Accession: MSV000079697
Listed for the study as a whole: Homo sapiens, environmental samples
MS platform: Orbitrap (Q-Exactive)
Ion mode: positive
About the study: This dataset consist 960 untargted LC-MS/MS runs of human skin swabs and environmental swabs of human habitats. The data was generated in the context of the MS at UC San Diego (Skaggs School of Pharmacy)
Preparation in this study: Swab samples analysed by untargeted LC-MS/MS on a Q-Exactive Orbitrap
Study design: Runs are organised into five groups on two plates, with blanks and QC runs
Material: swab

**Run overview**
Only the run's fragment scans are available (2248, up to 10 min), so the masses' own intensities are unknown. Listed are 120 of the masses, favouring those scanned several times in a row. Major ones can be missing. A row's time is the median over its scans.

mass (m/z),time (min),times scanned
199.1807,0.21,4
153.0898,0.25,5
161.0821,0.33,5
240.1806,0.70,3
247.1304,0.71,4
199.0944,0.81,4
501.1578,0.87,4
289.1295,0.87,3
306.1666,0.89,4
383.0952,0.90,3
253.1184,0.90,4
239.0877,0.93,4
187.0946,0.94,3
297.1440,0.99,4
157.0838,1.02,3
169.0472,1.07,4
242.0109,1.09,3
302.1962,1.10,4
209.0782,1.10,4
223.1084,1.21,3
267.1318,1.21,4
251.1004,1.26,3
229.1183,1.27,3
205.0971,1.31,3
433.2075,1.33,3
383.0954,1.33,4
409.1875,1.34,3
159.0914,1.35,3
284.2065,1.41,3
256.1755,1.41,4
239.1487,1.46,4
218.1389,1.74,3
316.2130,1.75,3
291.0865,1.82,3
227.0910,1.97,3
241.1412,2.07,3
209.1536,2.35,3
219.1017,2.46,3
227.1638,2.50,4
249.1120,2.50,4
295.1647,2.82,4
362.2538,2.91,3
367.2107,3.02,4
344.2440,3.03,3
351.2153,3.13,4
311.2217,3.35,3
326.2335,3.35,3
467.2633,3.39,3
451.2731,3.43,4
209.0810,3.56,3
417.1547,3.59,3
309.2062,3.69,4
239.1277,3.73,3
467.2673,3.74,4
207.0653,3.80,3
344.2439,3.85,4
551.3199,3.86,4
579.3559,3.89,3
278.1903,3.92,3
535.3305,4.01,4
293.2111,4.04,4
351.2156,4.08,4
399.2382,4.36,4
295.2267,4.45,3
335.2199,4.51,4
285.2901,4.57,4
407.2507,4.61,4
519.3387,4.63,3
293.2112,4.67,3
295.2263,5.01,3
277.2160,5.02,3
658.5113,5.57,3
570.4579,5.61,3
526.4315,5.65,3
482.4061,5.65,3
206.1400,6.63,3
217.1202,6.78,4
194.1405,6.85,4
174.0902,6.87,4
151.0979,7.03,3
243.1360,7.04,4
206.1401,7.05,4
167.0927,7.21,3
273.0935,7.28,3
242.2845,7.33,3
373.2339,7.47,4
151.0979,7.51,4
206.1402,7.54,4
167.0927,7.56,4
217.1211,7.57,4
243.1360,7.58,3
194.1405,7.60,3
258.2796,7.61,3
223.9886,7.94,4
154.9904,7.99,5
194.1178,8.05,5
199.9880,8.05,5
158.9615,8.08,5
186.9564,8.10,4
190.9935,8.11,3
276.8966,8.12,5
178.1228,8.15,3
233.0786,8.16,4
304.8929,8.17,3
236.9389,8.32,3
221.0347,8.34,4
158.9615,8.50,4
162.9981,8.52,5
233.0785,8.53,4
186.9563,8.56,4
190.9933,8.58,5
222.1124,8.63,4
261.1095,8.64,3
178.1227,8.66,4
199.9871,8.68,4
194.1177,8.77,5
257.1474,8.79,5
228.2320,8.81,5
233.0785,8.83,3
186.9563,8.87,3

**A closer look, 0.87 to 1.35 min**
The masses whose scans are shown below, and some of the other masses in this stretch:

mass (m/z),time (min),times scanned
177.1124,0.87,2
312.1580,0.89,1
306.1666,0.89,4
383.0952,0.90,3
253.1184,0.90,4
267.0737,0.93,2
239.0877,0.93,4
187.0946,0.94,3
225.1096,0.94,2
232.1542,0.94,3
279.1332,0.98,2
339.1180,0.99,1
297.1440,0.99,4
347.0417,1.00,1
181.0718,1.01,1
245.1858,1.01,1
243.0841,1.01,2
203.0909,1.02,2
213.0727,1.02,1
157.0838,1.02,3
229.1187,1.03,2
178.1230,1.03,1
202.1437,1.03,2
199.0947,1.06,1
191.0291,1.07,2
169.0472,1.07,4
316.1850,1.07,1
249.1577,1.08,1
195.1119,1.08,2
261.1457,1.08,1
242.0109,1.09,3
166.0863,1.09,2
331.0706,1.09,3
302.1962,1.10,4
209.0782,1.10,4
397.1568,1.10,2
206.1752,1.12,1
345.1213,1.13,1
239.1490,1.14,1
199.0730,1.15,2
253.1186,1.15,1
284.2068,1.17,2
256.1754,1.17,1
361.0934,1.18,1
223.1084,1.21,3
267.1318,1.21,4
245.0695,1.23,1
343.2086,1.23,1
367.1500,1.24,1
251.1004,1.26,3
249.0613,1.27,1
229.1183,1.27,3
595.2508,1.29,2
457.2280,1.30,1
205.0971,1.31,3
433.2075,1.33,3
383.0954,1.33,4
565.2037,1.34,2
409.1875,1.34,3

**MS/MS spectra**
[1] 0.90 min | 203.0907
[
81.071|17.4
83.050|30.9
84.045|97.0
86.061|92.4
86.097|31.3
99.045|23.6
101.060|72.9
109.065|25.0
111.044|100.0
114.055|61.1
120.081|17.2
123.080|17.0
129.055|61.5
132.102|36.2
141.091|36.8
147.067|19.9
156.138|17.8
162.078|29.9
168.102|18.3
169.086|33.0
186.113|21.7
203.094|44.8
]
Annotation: Fragments with one fitting formula: 141.091 C8H13O2+, 129.055 C6H9O3+, 123.080 C8H11O+, 111.044 C6H7O2+, 109.065 C7H9O+, 101.060 C5H9O2+, 99.045 C5H7O2+, 86.061 C4H8NO+, 84.045 C4H6NO+, 83.050 C5H7O+. Formula: undetermined. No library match.

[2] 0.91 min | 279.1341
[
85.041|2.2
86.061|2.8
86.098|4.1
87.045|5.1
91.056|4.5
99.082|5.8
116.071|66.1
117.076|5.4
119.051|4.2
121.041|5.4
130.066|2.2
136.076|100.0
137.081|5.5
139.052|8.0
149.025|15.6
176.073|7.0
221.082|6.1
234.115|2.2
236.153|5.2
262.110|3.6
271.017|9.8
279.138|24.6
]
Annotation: Likely formula C14H18N2O4 ([M+H]+, ion C14H19N2O4+). This scan alone may not settle the call. Confidence 0.92.
Peak assignments: 116.071: C5H10NO2+ (loss of C9H9NO2); 136.076: C8H10NO+ (loss of C6H9NO3)

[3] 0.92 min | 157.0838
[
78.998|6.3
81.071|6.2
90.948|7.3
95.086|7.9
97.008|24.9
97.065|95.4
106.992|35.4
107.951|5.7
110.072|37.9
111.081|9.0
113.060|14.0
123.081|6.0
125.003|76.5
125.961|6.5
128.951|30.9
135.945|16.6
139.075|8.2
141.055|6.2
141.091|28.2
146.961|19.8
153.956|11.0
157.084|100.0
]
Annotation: Best ion formula, uncertain: C6H14NaO3+. The call may need more than this one scan.

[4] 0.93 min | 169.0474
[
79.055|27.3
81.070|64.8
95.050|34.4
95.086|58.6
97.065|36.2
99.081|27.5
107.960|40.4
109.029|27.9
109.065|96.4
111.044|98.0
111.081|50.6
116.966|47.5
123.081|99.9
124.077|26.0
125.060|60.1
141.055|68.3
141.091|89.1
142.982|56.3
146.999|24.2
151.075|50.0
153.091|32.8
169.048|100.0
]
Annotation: Fragments with one fitting formula: 97.065 C6H9O+. Formula: undetermined. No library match.

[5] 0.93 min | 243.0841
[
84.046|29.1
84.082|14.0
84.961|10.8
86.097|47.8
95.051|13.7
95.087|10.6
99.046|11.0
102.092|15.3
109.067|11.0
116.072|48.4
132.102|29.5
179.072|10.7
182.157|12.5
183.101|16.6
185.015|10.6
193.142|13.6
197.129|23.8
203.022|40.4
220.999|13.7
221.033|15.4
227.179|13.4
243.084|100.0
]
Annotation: Formula: undetermined. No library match.

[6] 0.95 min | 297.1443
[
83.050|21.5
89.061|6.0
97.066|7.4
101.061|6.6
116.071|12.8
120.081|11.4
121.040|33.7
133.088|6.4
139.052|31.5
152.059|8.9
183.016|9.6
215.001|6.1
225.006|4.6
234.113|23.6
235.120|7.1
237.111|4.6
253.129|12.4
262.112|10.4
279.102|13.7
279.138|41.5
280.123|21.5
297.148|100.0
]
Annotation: Fragments with one fitting formula: 120.081 C8H10N+, 116.071 C5H10NO2+, 83.050 C5H7O+. Formula: undetermined. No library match.

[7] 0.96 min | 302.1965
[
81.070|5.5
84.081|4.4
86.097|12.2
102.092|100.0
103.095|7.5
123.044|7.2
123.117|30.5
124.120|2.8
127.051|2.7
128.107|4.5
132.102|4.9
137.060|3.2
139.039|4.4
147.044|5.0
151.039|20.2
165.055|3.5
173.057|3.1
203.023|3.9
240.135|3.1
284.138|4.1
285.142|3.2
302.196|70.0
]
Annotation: Tentatively CC1(C)CC(OC(=O)CCC(=O)O)CC(C)(C)N1CCO (C15H27NO5, [M+H]+). Confidence 0.70.
Candidates for C15H27NO5 [M+H]+, with the chance of each: CC1(C)CC(OC(=O)CCC(=O)O)CC(C)(C)N1CCO (70%); none of these (30%)
Peak assignments: 81.070: C6H9+; 84.081: C5H10N+; 86.097: C5H12N+; 102.092: C5H12NO+; 123.044: C7H7O2+; 123.117: C9H15+ (loss of C6H13NO5); 128.107: C7H14NO+ (loss of C8H14O4); 132.102: C6H14NO2+ (loss of C9H14O3); 139.039: C7H7O3+; 147.044: C9H7O2+; 151.039: C8H7O3+; 302.196: C15H28NO5+ precursor

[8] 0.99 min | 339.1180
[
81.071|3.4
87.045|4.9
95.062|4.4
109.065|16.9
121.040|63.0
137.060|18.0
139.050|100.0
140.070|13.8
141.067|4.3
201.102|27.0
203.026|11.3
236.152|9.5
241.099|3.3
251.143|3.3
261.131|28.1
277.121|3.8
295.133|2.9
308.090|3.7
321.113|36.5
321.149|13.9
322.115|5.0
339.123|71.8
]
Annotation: Fragments with one fitting formula: 139.050 C6H7N2O2+, 109.065 C7H9O+. Formula: undetermined. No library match.

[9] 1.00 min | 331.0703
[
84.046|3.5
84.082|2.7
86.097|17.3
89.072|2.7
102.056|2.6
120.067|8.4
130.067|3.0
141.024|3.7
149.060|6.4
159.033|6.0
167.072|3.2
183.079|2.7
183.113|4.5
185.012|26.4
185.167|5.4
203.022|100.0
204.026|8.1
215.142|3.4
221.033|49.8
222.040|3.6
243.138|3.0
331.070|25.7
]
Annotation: Losses from the precursor: C6H10O4 to 185.012. Fragments with one fitting formula: 86.097 C5H12N+. Formula: undetermined. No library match.

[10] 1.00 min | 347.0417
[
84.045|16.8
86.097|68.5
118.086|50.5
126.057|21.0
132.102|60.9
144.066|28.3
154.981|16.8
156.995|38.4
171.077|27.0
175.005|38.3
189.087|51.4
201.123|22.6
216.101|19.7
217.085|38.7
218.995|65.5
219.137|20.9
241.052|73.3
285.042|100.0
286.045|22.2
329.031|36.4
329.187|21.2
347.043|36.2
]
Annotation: Losses from the precursor: H2O to 329.031. Fragments with one fitting formula: 144.066 C6H10NO3+, 132.102 C6H14NO2+, 118.086 C5H12NO2+, 86.097 C5H12N+. Formula: undetermined. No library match.

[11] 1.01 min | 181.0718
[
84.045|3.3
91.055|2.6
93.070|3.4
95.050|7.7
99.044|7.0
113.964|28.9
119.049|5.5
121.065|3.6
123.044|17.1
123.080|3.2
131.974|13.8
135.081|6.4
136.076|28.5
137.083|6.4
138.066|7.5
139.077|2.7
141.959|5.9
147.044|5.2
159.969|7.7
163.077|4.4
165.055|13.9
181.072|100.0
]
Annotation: Best ion formula, uncertain: C7H9N4O2+.

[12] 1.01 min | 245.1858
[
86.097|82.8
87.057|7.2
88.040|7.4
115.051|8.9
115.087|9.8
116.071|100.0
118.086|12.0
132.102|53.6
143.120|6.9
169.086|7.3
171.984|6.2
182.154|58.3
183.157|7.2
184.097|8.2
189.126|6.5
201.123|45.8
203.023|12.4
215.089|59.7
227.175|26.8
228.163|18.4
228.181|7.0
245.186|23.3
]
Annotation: Likely formula C12H24N2O3 ([M+H]+, ion C12H25N2O3+). Confidence 0.76.
Peak assignments: 86.097: C5H12N+ (loss of C7H13NO3); 88.040: C3H6NO2+ (loss of C9H19NO); 115.051: C4H7N2O2+ (loss of C8H18O); 115.087: C5H11N2O+ (loss of C7H14O2); 116.071: C5H10NO2+ (loss of C7H15NO); 118.086: C5H12NO2+ (loss of C7H13NO); 132.102: C6H14NO2+ (loss of C6H11NO); 182.154: C11H20NO+ (loss of CH5NO2); 201.123: C9H17N2O3+ (loss of C3H8); 227.175: C12H23N2O2+ (loss of H2O); 245.186: C12H25N2O3+ precursor

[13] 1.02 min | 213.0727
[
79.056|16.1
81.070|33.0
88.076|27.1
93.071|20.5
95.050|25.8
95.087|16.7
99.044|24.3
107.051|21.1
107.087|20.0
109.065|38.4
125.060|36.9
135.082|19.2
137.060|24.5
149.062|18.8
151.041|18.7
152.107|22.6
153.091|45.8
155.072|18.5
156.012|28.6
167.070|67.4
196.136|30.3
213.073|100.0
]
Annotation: Fragments with one fitting formula: 99.044 C5H7O2+, 81.070 C6H9+. Formula: undetermined. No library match.

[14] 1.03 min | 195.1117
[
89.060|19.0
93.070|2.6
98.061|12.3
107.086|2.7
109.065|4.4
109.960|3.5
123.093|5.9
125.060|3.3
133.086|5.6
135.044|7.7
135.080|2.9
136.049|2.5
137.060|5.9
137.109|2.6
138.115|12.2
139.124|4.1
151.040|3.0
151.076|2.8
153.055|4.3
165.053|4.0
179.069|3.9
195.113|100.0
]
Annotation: The ion at 98.061 would be the monomer if this is a proton-bound dimer. Fragments with one fitting formula: 139.124 C8H15N2+, 133.086 C6H13O3+, 125.060 C7H9O2+, 109.065 C7H9O+, 107.086 C8H11+, 98.061 C5H8NO+, 93.070 C7H9+, 89.060 C4H9O2+. Formula: undetermined. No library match.

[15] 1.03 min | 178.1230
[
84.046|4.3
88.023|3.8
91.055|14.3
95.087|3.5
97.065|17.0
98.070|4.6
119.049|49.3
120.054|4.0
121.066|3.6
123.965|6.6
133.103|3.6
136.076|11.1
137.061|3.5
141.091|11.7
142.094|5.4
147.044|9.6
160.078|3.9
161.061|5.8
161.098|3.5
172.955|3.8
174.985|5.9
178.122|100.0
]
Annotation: Best ion formula, uncertain: C11H16NO+. Confidence 0.81.
Peak assignments: 91.055: C7H7+ (loss of C4H9NO); 97.065: C6H9O+ (loss of C5H7N); 119.049: C8H7O+ (loss of C3H9N); 136.076: C8H10NO+ (loss of C3H6); 178.122: C11H16NO+ precursor

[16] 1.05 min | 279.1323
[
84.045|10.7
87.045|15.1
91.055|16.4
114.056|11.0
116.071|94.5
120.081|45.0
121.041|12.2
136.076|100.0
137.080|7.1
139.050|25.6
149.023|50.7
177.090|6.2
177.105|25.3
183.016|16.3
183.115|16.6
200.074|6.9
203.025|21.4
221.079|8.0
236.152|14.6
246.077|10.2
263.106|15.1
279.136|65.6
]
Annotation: Fragments with one fitting formula: 139.050 C6H7N2O2+, 136.076 C8H10NO+, 120.081 C8H10N+, 116.071 C5H10NO2+. Formula: undetermined. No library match.

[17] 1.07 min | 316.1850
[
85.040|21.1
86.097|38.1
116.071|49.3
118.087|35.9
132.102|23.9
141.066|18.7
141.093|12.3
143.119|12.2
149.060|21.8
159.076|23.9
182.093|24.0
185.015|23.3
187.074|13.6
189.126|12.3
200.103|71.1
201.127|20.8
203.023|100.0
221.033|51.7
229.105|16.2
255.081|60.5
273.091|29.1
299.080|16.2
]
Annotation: Best ion formula, uncertain: C14H26N3O5+. Confidence 0.56.
Peak assignments: 85.040: C3H5N2O+; 86.097: C5H12N+; 116.071: C5H10NO2+; 118.087: C5H12NO2+ (loss of C9H14N2O3); 132.102: C6H14NO2+ (loss of C8H12N2O3); 141.066: C6H9N2O2+ (loss of C8H17NO3); 149.060: C9H9O2+; 159.076: C6H11N2O3+ (loss of C8H15NO2); 182.093: C8H12N3O2+ (loss of C6H14O3); 189.126: C11H15N3+•; 200.103: C8H14N3O3+ (loss of C6H12O2); 201.127: C12H15N3+•; 229.105: C9H15N3O4+•

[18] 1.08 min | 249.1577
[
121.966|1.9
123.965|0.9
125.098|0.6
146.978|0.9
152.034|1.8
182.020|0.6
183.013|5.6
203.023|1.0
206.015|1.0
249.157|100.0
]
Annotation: Ion formula C12H22N2NaO2+; adduct and structure open. This scan alone may not settle the call.

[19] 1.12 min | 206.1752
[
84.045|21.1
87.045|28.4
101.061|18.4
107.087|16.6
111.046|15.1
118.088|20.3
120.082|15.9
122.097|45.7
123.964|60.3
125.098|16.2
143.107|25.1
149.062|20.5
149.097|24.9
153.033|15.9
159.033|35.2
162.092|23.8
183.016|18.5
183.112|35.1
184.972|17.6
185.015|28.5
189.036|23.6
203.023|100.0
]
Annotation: Best ion formula, uncertain: C10H24NO3+. This scan alone may not settle the call. Some main peaks are unassigned, so the spectrum may be mixed.

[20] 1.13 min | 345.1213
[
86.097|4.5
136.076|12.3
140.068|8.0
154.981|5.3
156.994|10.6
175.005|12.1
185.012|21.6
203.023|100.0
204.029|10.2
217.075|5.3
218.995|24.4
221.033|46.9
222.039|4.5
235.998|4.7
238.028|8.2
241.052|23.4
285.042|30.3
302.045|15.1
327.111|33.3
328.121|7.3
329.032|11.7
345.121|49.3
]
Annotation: Losses from the precursor: H2O to 327.111. Fragments with one fitting formula: 136.076 C8H10NO+. Formula: undetermined. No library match.

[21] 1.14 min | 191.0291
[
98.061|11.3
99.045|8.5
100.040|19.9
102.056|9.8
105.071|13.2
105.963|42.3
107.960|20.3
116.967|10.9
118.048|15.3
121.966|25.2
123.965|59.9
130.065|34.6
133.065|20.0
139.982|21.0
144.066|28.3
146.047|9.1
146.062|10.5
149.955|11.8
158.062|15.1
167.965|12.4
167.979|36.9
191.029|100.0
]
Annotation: Formula: undetermined. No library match.

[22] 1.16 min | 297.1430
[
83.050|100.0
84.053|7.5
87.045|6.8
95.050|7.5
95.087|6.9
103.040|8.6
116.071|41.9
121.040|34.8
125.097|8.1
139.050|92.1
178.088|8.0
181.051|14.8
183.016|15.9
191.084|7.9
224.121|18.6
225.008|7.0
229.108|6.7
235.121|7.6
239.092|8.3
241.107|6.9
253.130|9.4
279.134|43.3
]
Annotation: Fragments with one fitting formula: 139.050 C6H7N2O2+, 116.071 C5H10NO2+, 83.050 C5H7O+. Formula: undetermined. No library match.

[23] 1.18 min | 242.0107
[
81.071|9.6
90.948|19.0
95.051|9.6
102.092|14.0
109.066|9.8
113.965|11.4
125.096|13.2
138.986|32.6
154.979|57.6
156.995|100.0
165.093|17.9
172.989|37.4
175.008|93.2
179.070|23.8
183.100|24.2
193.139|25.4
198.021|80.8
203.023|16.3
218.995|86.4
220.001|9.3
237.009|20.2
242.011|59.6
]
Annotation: Likely iron adduct ion: FeC8H12NO4+. Confidence 0.91.

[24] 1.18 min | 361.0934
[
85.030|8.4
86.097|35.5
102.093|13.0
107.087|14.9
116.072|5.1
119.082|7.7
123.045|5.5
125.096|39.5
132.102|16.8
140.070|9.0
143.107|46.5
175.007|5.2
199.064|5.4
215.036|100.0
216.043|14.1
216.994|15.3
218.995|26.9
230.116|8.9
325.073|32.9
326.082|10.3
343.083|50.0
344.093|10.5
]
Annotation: Losses from the precursor: H2O to 343.083, 2 H2O to 325.073, C6H10O4 to 215.036. Fragments with one fitting formula: 143.107 C8H15O2+, 132.102 C6H14NO2+, 125.096 C8H13O+, 86.097 C5H12N+. Formula: undetermined. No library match.

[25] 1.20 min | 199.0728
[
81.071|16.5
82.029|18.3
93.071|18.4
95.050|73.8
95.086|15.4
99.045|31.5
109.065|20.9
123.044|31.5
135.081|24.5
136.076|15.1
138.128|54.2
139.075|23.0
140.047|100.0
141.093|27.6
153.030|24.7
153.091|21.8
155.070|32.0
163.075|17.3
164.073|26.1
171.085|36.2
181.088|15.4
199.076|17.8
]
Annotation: Ion formula C11H12NaO2+; adduct and structure open. Another ion of the same compound would help confirm this. Some main peaks are unassigned, so the spectrum may be mixed.

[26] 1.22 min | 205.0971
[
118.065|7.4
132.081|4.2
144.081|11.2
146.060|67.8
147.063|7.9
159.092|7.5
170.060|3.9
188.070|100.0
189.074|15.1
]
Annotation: Level 2: Tryptophan | C11H12N2O2 | [M+H]+ | c1ccc2c(CC(N)C(=O)O)c[nH]c2c1 Could also be O=C(O)CNCc1c[nH]c2ccccc12.
Peak assignments: 118.065: C8H8N+ (loss of C3H5NO2); 132.081: C9H10N+ (loss of C2H3NO2); 144.081: C10H10N+ (loss of CH3NO2); 146.060: C9H8NO+ (loss of C2H5NO); 159.092: C10H11N2+ (loss of CH2O2); 170.060: C11H8NO+ (loss of H2O + NH3); 188.070: C11H10NO2+ (loss of NH3)

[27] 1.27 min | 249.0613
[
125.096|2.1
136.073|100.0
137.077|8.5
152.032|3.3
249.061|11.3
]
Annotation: Appears at about the same time as scan 26, and the two masses fit one molecule, C11H12N2O2, as [M+H]+ there and [M+2Na-H]+ here. Going by this scan only: Formula candidates: C9H13O8+ 0.35. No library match.

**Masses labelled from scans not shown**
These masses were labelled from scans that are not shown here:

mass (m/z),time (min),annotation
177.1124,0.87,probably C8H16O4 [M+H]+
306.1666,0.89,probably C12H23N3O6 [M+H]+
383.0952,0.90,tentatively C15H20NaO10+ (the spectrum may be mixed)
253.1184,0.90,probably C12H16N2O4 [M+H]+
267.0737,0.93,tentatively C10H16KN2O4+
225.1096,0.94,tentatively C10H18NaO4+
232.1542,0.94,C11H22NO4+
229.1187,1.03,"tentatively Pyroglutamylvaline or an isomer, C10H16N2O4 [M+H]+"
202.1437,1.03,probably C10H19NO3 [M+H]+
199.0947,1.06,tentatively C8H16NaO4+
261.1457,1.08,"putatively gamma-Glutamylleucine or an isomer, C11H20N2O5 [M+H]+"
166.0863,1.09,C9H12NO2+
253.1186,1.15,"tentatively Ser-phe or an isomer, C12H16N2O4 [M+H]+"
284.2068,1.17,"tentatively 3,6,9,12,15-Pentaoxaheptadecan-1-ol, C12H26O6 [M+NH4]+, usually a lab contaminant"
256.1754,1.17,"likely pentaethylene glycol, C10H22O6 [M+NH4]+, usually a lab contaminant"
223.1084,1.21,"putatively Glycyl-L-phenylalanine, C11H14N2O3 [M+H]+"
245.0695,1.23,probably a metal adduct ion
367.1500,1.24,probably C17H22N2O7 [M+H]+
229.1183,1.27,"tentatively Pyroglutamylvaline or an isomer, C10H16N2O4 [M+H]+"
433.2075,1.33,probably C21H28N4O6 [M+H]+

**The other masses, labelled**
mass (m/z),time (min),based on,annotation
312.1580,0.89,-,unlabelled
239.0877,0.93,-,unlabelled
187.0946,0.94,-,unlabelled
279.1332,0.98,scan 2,probably C14H18N2O4 [M+H]+
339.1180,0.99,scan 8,unlabelled
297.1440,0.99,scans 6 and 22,unlabelled
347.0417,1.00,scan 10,unlabelled
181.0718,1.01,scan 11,tentatively C7H9N4O2+
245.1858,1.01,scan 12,probably C12H24N2O3 [M+H]+
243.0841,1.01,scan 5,unlabelled
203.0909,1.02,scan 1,unlabelled
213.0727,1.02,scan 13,unlabelled
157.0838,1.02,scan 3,tentatively C6H14NaO3+
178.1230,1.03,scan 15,tentatively C11H16NO+
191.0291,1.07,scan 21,unlabelled
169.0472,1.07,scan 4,unlabelled
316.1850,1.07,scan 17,tentatively C14H26N3O5+
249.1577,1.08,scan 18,probably C12H22N2NaO2+
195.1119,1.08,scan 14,unlabelled
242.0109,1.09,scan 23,probably an iron adduct ion
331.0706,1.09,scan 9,unlabelled
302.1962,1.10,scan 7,"tentatively CC1(C)CC(OC(=O)CCC(=O)O)CC(C)(C)N1CCO, C15H27NO5 [M+H]+, usually a lab contaminant"
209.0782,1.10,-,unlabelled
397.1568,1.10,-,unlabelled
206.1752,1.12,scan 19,tentatively C10H24NO3+ (the spectrum may be mixed)
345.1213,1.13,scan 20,unlabelled
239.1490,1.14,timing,"probably [M+H]+ of the molecule that gives 256.1754 (likely pentaethylene glycol), usually a lab contaminant"
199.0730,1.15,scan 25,probably C11H12NaO2+ (the spectrum may be mixed)
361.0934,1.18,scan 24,unlabelled
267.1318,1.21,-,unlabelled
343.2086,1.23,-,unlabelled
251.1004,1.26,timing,probably [M+Na]+ of the molecule that gives 229.1183 (tentatively Pyroglutamylvaline or an isomer)
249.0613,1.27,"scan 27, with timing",probably [M+2Na-H]+ of the molecule that gives 205.0971 (putatively Tryptophan or an isomer)
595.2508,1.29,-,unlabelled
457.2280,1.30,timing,probably [2M+H]+ of the molecule that gives 229.1183 (tentatively Pyroglutamylvaline or an isomer)
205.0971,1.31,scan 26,"putatively Tryptophan or an isomer, C11H12N2O2 [M+H]+"
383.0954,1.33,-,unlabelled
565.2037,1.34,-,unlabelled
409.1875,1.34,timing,probably [2M+H]+ of the molecule that gives 205.0971 (putatively Tryptophan or an isomer)

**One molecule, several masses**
- At 1.17 min, 2 masses probably come from one molecule, likely pentaethylene glycol (C10H22O6), usually a lab contaminant: 256.1754 [M+NH4]+ and 239.1490 [M+H]+.
- At 1.27 min, 3 masses probably come from one molecule, tentatively Pyroglutamylvaline or an isomer (C10H16N2O4): 229.1183 [M+H]+, 251.1004 [M+Na]+ and 457.2280 [2M+H]+.
- At 1.31 min, 3 masses probably come from one molecule, putatively Tryptophan or an isomer (C11H12N2O2): 205.0971 [M+H]+, 249.0613 [M+2Na-H]+ and 409.1875 [2M+H]+.